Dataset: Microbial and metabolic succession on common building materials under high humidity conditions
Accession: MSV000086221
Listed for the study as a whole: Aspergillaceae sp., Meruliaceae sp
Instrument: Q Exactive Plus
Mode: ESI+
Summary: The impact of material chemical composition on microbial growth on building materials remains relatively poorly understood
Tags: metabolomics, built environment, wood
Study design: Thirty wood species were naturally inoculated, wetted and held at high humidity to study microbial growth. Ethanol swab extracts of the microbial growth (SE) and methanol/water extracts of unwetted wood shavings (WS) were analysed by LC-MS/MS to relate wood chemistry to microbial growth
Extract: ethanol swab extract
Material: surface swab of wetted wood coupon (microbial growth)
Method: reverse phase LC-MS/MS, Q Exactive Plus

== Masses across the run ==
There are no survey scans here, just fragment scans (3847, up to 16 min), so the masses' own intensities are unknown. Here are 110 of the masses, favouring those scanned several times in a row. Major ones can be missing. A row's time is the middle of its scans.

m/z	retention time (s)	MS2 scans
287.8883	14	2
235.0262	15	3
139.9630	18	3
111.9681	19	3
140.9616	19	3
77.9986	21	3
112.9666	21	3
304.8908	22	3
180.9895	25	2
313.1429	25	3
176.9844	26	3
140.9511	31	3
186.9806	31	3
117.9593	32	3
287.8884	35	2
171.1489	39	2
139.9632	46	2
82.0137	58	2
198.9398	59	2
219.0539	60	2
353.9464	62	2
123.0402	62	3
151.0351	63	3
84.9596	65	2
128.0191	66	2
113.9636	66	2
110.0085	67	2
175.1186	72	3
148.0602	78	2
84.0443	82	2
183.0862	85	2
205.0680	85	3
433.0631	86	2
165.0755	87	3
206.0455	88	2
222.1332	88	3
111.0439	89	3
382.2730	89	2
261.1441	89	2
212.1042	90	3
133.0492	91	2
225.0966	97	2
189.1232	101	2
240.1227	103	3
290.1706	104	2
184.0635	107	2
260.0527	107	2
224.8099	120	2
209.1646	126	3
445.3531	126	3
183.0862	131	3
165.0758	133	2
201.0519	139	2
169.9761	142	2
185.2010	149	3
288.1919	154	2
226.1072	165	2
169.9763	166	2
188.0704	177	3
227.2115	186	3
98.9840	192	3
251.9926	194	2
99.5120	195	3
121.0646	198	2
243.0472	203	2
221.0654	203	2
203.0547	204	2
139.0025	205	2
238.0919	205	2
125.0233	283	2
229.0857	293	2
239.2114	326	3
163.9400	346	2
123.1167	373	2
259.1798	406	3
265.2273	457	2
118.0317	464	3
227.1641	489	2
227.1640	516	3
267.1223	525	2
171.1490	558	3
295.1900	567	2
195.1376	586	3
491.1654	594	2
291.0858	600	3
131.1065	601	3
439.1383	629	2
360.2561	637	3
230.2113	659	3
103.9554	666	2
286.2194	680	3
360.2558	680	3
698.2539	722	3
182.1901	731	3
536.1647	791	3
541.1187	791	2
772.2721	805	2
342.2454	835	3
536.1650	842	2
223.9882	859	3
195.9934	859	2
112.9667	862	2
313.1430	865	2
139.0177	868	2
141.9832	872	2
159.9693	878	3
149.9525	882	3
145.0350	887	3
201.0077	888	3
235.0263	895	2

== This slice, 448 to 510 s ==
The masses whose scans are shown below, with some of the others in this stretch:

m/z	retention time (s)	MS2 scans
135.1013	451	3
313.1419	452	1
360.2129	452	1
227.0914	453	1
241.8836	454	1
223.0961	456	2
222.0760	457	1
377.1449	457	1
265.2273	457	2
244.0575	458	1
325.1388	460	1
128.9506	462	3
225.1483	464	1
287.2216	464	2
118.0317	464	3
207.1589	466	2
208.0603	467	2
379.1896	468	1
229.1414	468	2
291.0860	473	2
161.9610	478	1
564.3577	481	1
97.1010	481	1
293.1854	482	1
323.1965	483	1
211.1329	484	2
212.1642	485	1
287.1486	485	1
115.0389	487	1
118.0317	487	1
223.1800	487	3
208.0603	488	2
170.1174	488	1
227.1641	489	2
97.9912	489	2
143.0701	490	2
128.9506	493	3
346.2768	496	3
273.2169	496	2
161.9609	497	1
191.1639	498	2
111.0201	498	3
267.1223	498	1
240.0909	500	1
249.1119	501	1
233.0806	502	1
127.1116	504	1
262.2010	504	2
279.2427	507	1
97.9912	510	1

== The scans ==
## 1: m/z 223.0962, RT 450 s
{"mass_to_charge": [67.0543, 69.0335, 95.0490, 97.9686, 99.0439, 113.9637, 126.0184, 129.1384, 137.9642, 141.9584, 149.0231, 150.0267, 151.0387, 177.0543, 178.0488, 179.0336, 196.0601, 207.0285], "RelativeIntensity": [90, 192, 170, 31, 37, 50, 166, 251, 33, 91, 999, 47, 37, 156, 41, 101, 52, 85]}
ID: [M+H]+ of C12H14O4; best candidate, uncertain: Diethyl phthalate, CCOC(=O)c1ccccc1C(=O)OCC.
Structure candidates for C12H14O4 [M+H]+, most likely first: Diethyl phthalate, CCOC(=O)c1ccccc1C(=O)OCC (64%); 2,2-diethoxy-1-benzofuran-3-one, CCOC1(OCC)Oc2ccccc2C1=O (5%); 3,3-diethoxy-2-benzofuran-1-one, CCOC1(OCC)OC(=O)c2ccccc21 (3%); other (28%)
Assigned peaks: 179.0336 = C9H7O4+ (loss of C3H8); 177.0543 = C10H9O3+ (loss of C2H6O); 149.0231 = C8H5O3+ (loss of C4H10O); 95.0490 = C6H7O+; 69.0335 = C4H5O+; 67.0543 = C5H7+

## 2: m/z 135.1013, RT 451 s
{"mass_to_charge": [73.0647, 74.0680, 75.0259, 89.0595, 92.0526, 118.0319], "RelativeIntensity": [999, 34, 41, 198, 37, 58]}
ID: Likely 2-(2-Ethoxyethoxy)ethanol, CCOCCOCCO (C6H14O3, [M+H]+). Class: Organooxygen compounds.
Structure candidates for C6H14O3 [M+H]+, most likely first: 2-(2-Ethoxyethoxy)ethanol, CCOCCOCCO (80%); other (20%)
Assigned peaks: 89.0595 = C4H9O2+ (loss of C2H6O); 73.0647 = C4H9O+ from *CCOCC

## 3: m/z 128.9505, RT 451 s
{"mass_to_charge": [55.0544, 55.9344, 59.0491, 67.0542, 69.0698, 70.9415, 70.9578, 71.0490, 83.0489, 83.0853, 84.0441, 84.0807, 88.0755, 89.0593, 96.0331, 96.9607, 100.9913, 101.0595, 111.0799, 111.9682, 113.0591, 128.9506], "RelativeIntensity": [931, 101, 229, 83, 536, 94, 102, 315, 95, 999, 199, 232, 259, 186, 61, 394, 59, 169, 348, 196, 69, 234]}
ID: No annotation.

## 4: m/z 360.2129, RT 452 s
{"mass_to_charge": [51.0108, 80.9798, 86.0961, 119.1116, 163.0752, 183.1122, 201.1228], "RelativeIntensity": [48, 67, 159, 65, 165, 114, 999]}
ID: [M+H]+ of C16H29N3O6; a weak lead is Leu-Asp-Ile, CCC(C)C(NC(=O)C(CC(=O)O)NC(=O)C(N)CC(C)C)C(=O)O or something close to it.
Assigned peaks: 201.1228 = C9H17N2O3+; 183.1122 = C9H15N2O2+; 163.0752 = C10H11O2+; 86.0961 = C5H12N+

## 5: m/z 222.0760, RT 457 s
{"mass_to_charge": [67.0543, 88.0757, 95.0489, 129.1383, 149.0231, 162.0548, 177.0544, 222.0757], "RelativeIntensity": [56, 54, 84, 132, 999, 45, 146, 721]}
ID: Ion formula C11H12NO4+; adduct and structure open.
Assigned peaks: 222.0757 = C11H12NO4+ (precursor); 177.0544 = C10H9O3+ (loss of CH3NO); 162.0548 = C9H8NO2+ (loss of C2H4O2); 149.0231 = C8H5O3+ (loss of C3H7NO); 95.0489 = C6H7O+; 67.0543 = C5H7+

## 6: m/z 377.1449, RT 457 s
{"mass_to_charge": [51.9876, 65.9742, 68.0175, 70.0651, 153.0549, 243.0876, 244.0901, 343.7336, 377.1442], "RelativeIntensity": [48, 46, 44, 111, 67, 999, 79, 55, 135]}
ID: [M+H]+ of C17H20N4O6; best candidate, uncertain: Riboflavin, Cc1cc2nc3c(=O)[nH]c(=O)nc-3n(CC(O)C(O)C(O)CO)c2cc1C. Class: Pteridines and derivatives.
Structure candidates for C17H20N4O6 [M+H]+, most likely first: Riboflavin, Cc1cc2nc3c(=O)[nH]c(=O)nc-3n(CC(O)C(O)C(O)CO)c2cc1C (61%); Cc1ccc2c(nc3c(=O)[nH]c(=O)nc-3n2CC(O)C(O)C(O)CO)c1C (14%); C=c1nc2c(c(=O)[nH]1)=Nc1cc(C)c(O)cc1N2CC(O)C(O)C(O)CO (4%); other (21%)
Assigned peaks: 377.1442 = C17H21N4O6+ (precursor); 243.0876 = C12H11N4O2+; 153.0549 = C8H9O3+; 70.0651 = C4H8N+

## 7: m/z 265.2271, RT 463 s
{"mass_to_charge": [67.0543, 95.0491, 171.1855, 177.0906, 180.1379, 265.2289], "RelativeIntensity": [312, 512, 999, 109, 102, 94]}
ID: Ion C16H29N2O+, likely [M+H]+ of C16H28N2O; structure open.
Structure candidates for C16H28N2O [M+H]+, most likely first: 1-[1-(furan-2-yl)ethyl]-2-propan-2-yl-5-propylpiperazine, CCCC1CN(C(C)c2ccco2)C(C(C)C)CN1 (5%); CCC1(C)CN(C(C)c2ccco2)C(C(C)C)CN1 (5%); other (90%)
Assigned peaks: 265.2289 = C16H29N2O+ (precursor); 180.1379 = C11H18NO+ (loss of C5H11N); 171.1855 = C10H23N2+ (loss of C6H6O); 95.0491 = C6H7O+; 67.0543 = C5H7+

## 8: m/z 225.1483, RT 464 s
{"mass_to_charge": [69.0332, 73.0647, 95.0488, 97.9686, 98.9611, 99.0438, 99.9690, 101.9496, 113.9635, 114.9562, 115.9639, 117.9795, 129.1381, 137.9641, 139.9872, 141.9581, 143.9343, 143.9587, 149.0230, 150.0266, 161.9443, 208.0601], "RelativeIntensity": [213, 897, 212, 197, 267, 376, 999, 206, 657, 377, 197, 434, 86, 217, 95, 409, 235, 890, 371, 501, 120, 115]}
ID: Tentative composition C13H21O3+. Some main peaks are unassigned, so the spectrum may be mixed.

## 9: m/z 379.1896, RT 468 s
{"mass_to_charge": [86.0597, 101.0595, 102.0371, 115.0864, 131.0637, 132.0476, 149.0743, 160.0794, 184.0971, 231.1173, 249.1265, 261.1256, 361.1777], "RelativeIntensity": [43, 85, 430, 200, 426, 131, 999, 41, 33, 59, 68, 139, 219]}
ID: Tentative formulas, best first: C16H31N2O6S+, score 0.82. The first would be C16H30N2O6S as [M+H]+. If C16H31N2O6S+: fragments: 361.1777 C16H29N2O5S+, 261.1256 C11H21N2O3S+, 249.1265 C10H21N2O3S+, 160.0794 C7H14NOS+, 149.0743 C5H13N2OS+, 132.0476 C5H10NOS+, 131.0637 C5H11N2S+, 115.0864 C5H11N2O+, 102.0371 C4H8NS+, 101.0595 C5H9O2+, 86.0597 C4H8NO+.

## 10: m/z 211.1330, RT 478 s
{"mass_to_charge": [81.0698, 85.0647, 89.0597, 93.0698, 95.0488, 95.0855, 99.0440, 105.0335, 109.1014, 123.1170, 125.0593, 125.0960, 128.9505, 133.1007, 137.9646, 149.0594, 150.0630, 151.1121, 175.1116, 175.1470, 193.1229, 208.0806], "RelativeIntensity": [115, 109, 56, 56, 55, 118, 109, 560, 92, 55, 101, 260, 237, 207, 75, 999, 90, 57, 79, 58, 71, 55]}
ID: Ion C12H19O3+, likely [M+H]+ of C12H18O3; structure open.
Assigned peaks: 193.1229 = C12H17O2+ (loss of H2O); 175.1116 = C12H15O+ (loss of 2 H2O); 151.1121 = C10H15O+ (loss of C2H4O2); 149.0594 = C9H9O2+; 133.1007 = C10H13+ (loss of C2H6O3); 125.0960 = C8H13O+ (loss of C4H6O2); 125.0593 = C7H9O2+ (loss of C5H10O); 123.1170 = C9H15+ (loss of C3H4O3); 109.1014 = C8H13+; 105.0335 = C7H5O+; 99.0440 = C5H7O2+; 95.0855 = C7H11+; 95.0488 = C6H7O+; 93.0698 = C7H9+; 85.0647 = C5H9O+; 81.0698 = C6H9+

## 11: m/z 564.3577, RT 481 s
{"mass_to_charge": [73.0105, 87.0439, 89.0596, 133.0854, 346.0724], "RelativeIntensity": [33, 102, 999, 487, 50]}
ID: Best structure, with high confidence: dodecaethylene glycol, OCCOCCOCCOCCOCCOCCOCCOCCOCCOCCOCCOCCO (C24H50O13, [M+NH4]+). Class: Organooxygen compounds.
Structure candidates for C24H50O13 [M+NH4]+, most likely first: dodecaethylene glycol, OCCOCCOCCOCCOCCOCCOCCOCCOCCOCCOCCOCCO (95%); other (5%)
Assigned peaks: 133.0854 = C6H13O3+ from *CCOCCOCCO; 89.0596 = C4H9O2+ from *CCOCCO; 87.0439 = C4H7O2+

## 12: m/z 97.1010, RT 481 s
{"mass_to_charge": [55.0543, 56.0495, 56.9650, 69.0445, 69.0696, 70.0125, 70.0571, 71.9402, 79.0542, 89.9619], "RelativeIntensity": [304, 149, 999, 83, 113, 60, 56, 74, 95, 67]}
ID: Ion formula C7H13+; adduct and structure open. Possibly formed in the source.

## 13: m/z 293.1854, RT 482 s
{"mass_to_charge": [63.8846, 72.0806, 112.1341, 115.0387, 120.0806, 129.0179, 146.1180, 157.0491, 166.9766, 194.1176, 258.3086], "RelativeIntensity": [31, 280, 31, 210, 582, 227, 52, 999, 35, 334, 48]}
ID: Fragments with one fitting formula: 146.1180 C7H16NO2+, 120.0806 C8H10N+, 115.0387 C5H7O3+, 72.0806 C4H10N+. Possible markers: 120.0806 (phenylalanine immonium).

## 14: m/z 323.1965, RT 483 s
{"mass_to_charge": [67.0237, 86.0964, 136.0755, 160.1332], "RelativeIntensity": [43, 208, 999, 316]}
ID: Ion C17H27N2O4+, likely [M+H]+ of C17H26N2O4; structure open.
Structure candidates for C17H26N2O4 [M+H]+, most likely first: CCOC(=O)C(NC(=O)C(N)Cc1ccc(O)cc1)C(C)CC (in silico) (13%); other (87%)
Assigned peaks: 160.1332 = C8H18NO2+; 136.0755 = C8H10NO+; 86.0964 = C5H12N+

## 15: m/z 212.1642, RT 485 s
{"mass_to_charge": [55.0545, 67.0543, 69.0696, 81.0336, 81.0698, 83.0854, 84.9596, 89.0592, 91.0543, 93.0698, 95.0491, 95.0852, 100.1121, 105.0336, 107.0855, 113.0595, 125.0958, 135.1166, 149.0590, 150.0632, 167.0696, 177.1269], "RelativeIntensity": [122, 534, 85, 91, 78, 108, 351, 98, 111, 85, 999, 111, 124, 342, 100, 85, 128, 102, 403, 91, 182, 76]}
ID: Ion C12H22NO2+, likely [M+NH4]+ of C12H18O2; structure open.
Assigned peaks: 177.1269 = C12H17O+ (loss of H2O + NH3); 135.1166 = C10H15+ (loss of C2H7NO2); 125.0958 = C8H13O+ (loss of C4H9NO); 113.0595 = C6H9O2+ (loss of C6H13N); 107.0855 = C8H11+; 105.0336 = C7H5O+; 95.0852 = C7H11+; 95.0491 = C6H7O+; 93.0698 = C7H9+; 91.0543 = C7H7+; 83.0854 = C6H11+; 81.0698 = C6H9+; 81.0336 = C5H5O+; 69.0696 = C5H9+; 67.0543 = C5H7+; 55.0545 = C4H7+

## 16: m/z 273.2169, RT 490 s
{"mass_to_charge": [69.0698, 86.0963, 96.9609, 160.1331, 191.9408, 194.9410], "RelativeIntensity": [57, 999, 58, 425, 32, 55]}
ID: Ion C14H29N2O3+, likely [M+H]+ of C14H28N2O3; structure open.
Assigned peaks: 160.1331 = C8H18NO2+; 86.0963 = C5H12N+; 69.0698 = C5H9+

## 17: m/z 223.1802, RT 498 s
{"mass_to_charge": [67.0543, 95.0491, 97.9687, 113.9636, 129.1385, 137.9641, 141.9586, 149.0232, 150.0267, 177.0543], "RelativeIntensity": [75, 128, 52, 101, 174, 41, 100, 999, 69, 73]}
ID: Tentative composition C13H23N2O+. The call may need more than this one scan. Some main peaks are unassigned, so the spectrum may be mixed.

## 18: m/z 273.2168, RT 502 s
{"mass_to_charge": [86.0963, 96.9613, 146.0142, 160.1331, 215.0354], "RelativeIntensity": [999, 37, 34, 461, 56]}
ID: Ion C14H29N2O3+, likely [M+H]+ of C14H28N2O3; structure open.
Structure candidates for C14H28N2O3 [M+H]+, most likely first: CC(C)CC(CNC(=O)C(N)CC(C)C)CC(=O)O (14%); other (86%)
Assigned peaks: 160.1331 = C8H18NO2+; 86.0963 = C5H12N+

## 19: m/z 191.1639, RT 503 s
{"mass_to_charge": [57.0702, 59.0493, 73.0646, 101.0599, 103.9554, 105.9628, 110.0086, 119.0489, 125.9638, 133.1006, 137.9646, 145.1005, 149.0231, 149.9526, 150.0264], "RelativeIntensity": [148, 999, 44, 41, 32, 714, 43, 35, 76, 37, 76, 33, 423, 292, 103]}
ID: Ion C10H23O3+, likely [M+H]+ of C10H22O3; structure open. Some main peaks are unassigned, so the spectrum may be mixed.

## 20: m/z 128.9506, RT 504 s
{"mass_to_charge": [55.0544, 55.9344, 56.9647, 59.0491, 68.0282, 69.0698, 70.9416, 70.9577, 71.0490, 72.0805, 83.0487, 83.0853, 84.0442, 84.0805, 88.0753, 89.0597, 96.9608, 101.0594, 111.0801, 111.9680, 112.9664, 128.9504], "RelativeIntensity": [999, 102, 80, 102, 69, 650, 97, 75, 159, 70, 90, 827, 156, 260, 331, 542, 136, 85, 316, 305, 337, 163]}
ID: No annotation.

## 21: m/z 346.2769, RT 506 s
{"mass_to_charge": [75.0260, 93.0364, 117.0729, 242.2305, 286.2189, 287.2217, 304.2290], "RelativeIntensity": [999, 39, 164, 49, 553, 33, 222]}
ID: Tentative formulas, best first: C19H40NO2S+, score 0.19. Mass differences fit C3H6 to 304.2290.

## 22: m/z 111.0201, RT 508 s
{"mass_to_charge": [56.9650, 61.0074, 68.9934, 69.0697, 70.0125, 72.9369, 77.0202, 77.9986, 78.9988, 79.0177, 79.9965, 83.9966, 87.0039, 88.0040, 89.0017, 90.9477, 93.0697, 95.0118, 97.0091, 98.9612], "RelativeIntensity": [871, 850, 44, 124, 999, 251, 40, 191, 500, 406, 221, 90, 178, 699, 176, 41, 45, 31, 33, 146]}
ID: No annotation.

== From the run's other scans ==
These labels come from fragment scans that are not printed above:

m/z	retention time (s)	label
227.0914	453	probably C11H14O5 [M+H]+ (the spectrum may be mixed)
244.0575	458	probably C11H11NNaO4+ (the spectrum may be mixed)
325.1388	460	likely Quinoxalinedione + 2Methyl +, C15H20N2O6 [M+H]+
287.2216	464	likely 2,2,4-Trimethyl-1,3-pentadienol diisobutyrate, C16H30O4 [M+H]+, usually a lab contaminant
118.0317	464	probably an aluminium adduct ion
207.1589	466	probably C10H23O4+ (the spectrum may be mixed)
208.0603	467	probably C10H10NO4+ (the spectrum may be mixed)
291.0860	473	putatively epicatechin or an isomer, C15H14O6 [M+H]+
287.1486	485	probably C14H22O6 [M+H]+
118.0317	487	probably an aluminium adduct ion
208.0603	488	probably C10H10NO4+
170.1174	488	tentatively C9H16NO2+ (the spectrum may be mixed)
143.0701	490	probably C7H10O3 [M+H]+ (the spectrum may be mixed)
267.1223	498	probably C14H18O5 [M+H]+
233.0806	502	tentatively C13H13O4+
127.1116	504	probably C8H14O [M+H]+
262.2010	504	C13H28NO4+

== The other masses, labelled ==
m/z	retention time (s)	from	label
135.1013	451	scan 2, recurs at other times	likely 2-(2-Ethoxyethoxy)ethanol, C6H14O3 [M+H]+, usually a lab contaminant (perhaps background, or a peak's tail)
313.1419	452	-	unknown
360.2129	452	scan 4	tentatively Leu-Asp-Ile or an isomer, C16H29N3O6 [M+H]+
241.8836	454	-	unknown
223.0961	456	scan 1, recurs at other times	tentatively Diethyl phthalate, C12H14O4 [M+H]+, usually a lab contaminant (perhaps background, or a peak's tail)
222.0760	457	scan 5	C11H12NO4+
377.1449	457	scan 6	tentatively Riboflavin, C17H20N4O6 [M+H]+
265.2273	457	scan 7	probably C16H28N2O [M+H]+
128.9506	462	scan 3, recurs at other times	unknown (perhaps background, or a peak's tail)
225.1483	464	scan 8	tentatively C13H21O3+ (the spectrum may be mixed)
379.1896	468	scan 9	unknown
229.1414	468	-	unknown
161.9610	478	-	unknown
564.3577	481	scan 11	dodecaethylene glycol, C24H50O13 [M+NH4]+, usually a lab contaminant
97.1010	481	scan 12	probably C7H13+
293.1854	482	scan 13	unknown
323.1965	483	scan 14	probably C17H26N2O4 [M+H]+
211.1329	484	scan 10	probably C12H18O3 [M+H]+
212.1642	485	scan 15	probably C12H18O2 [M+NH4]+
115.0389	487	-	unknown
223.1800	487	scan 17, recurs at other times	tentatively C13H23N2O+ (the spectrum may be mixed) (perhaps background, or a peak's tail)
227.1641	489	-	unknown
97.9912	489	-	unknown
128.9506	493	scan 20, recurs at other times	unknown (perhaps background, or a peak's tail)
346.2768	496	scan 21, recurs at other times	unknown (perhaps background, or a peak's tail)
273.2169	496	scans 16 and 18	probably C14H28N2O3 [M+H]+
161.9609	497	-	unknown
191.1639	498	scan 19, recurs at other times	probably C10H22O3 [M+H]+ (the spectrum may be mixed) (perhaps background, or a peak's tail)
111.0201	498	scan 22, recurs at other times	unknown (perhaps background, or a peak's tail)
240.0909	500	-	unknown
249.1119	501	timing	probably [M+H-H2O]+ of the molecule that gives 267.1223 (C14H18O5)
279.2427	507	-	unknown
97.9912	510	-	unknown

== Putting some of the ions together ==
- At 498 s, 2 masses probably come from one molecule, C14H18O5: 267.1223 [M+H]+ and 249.1119 [M+H-H2O]+.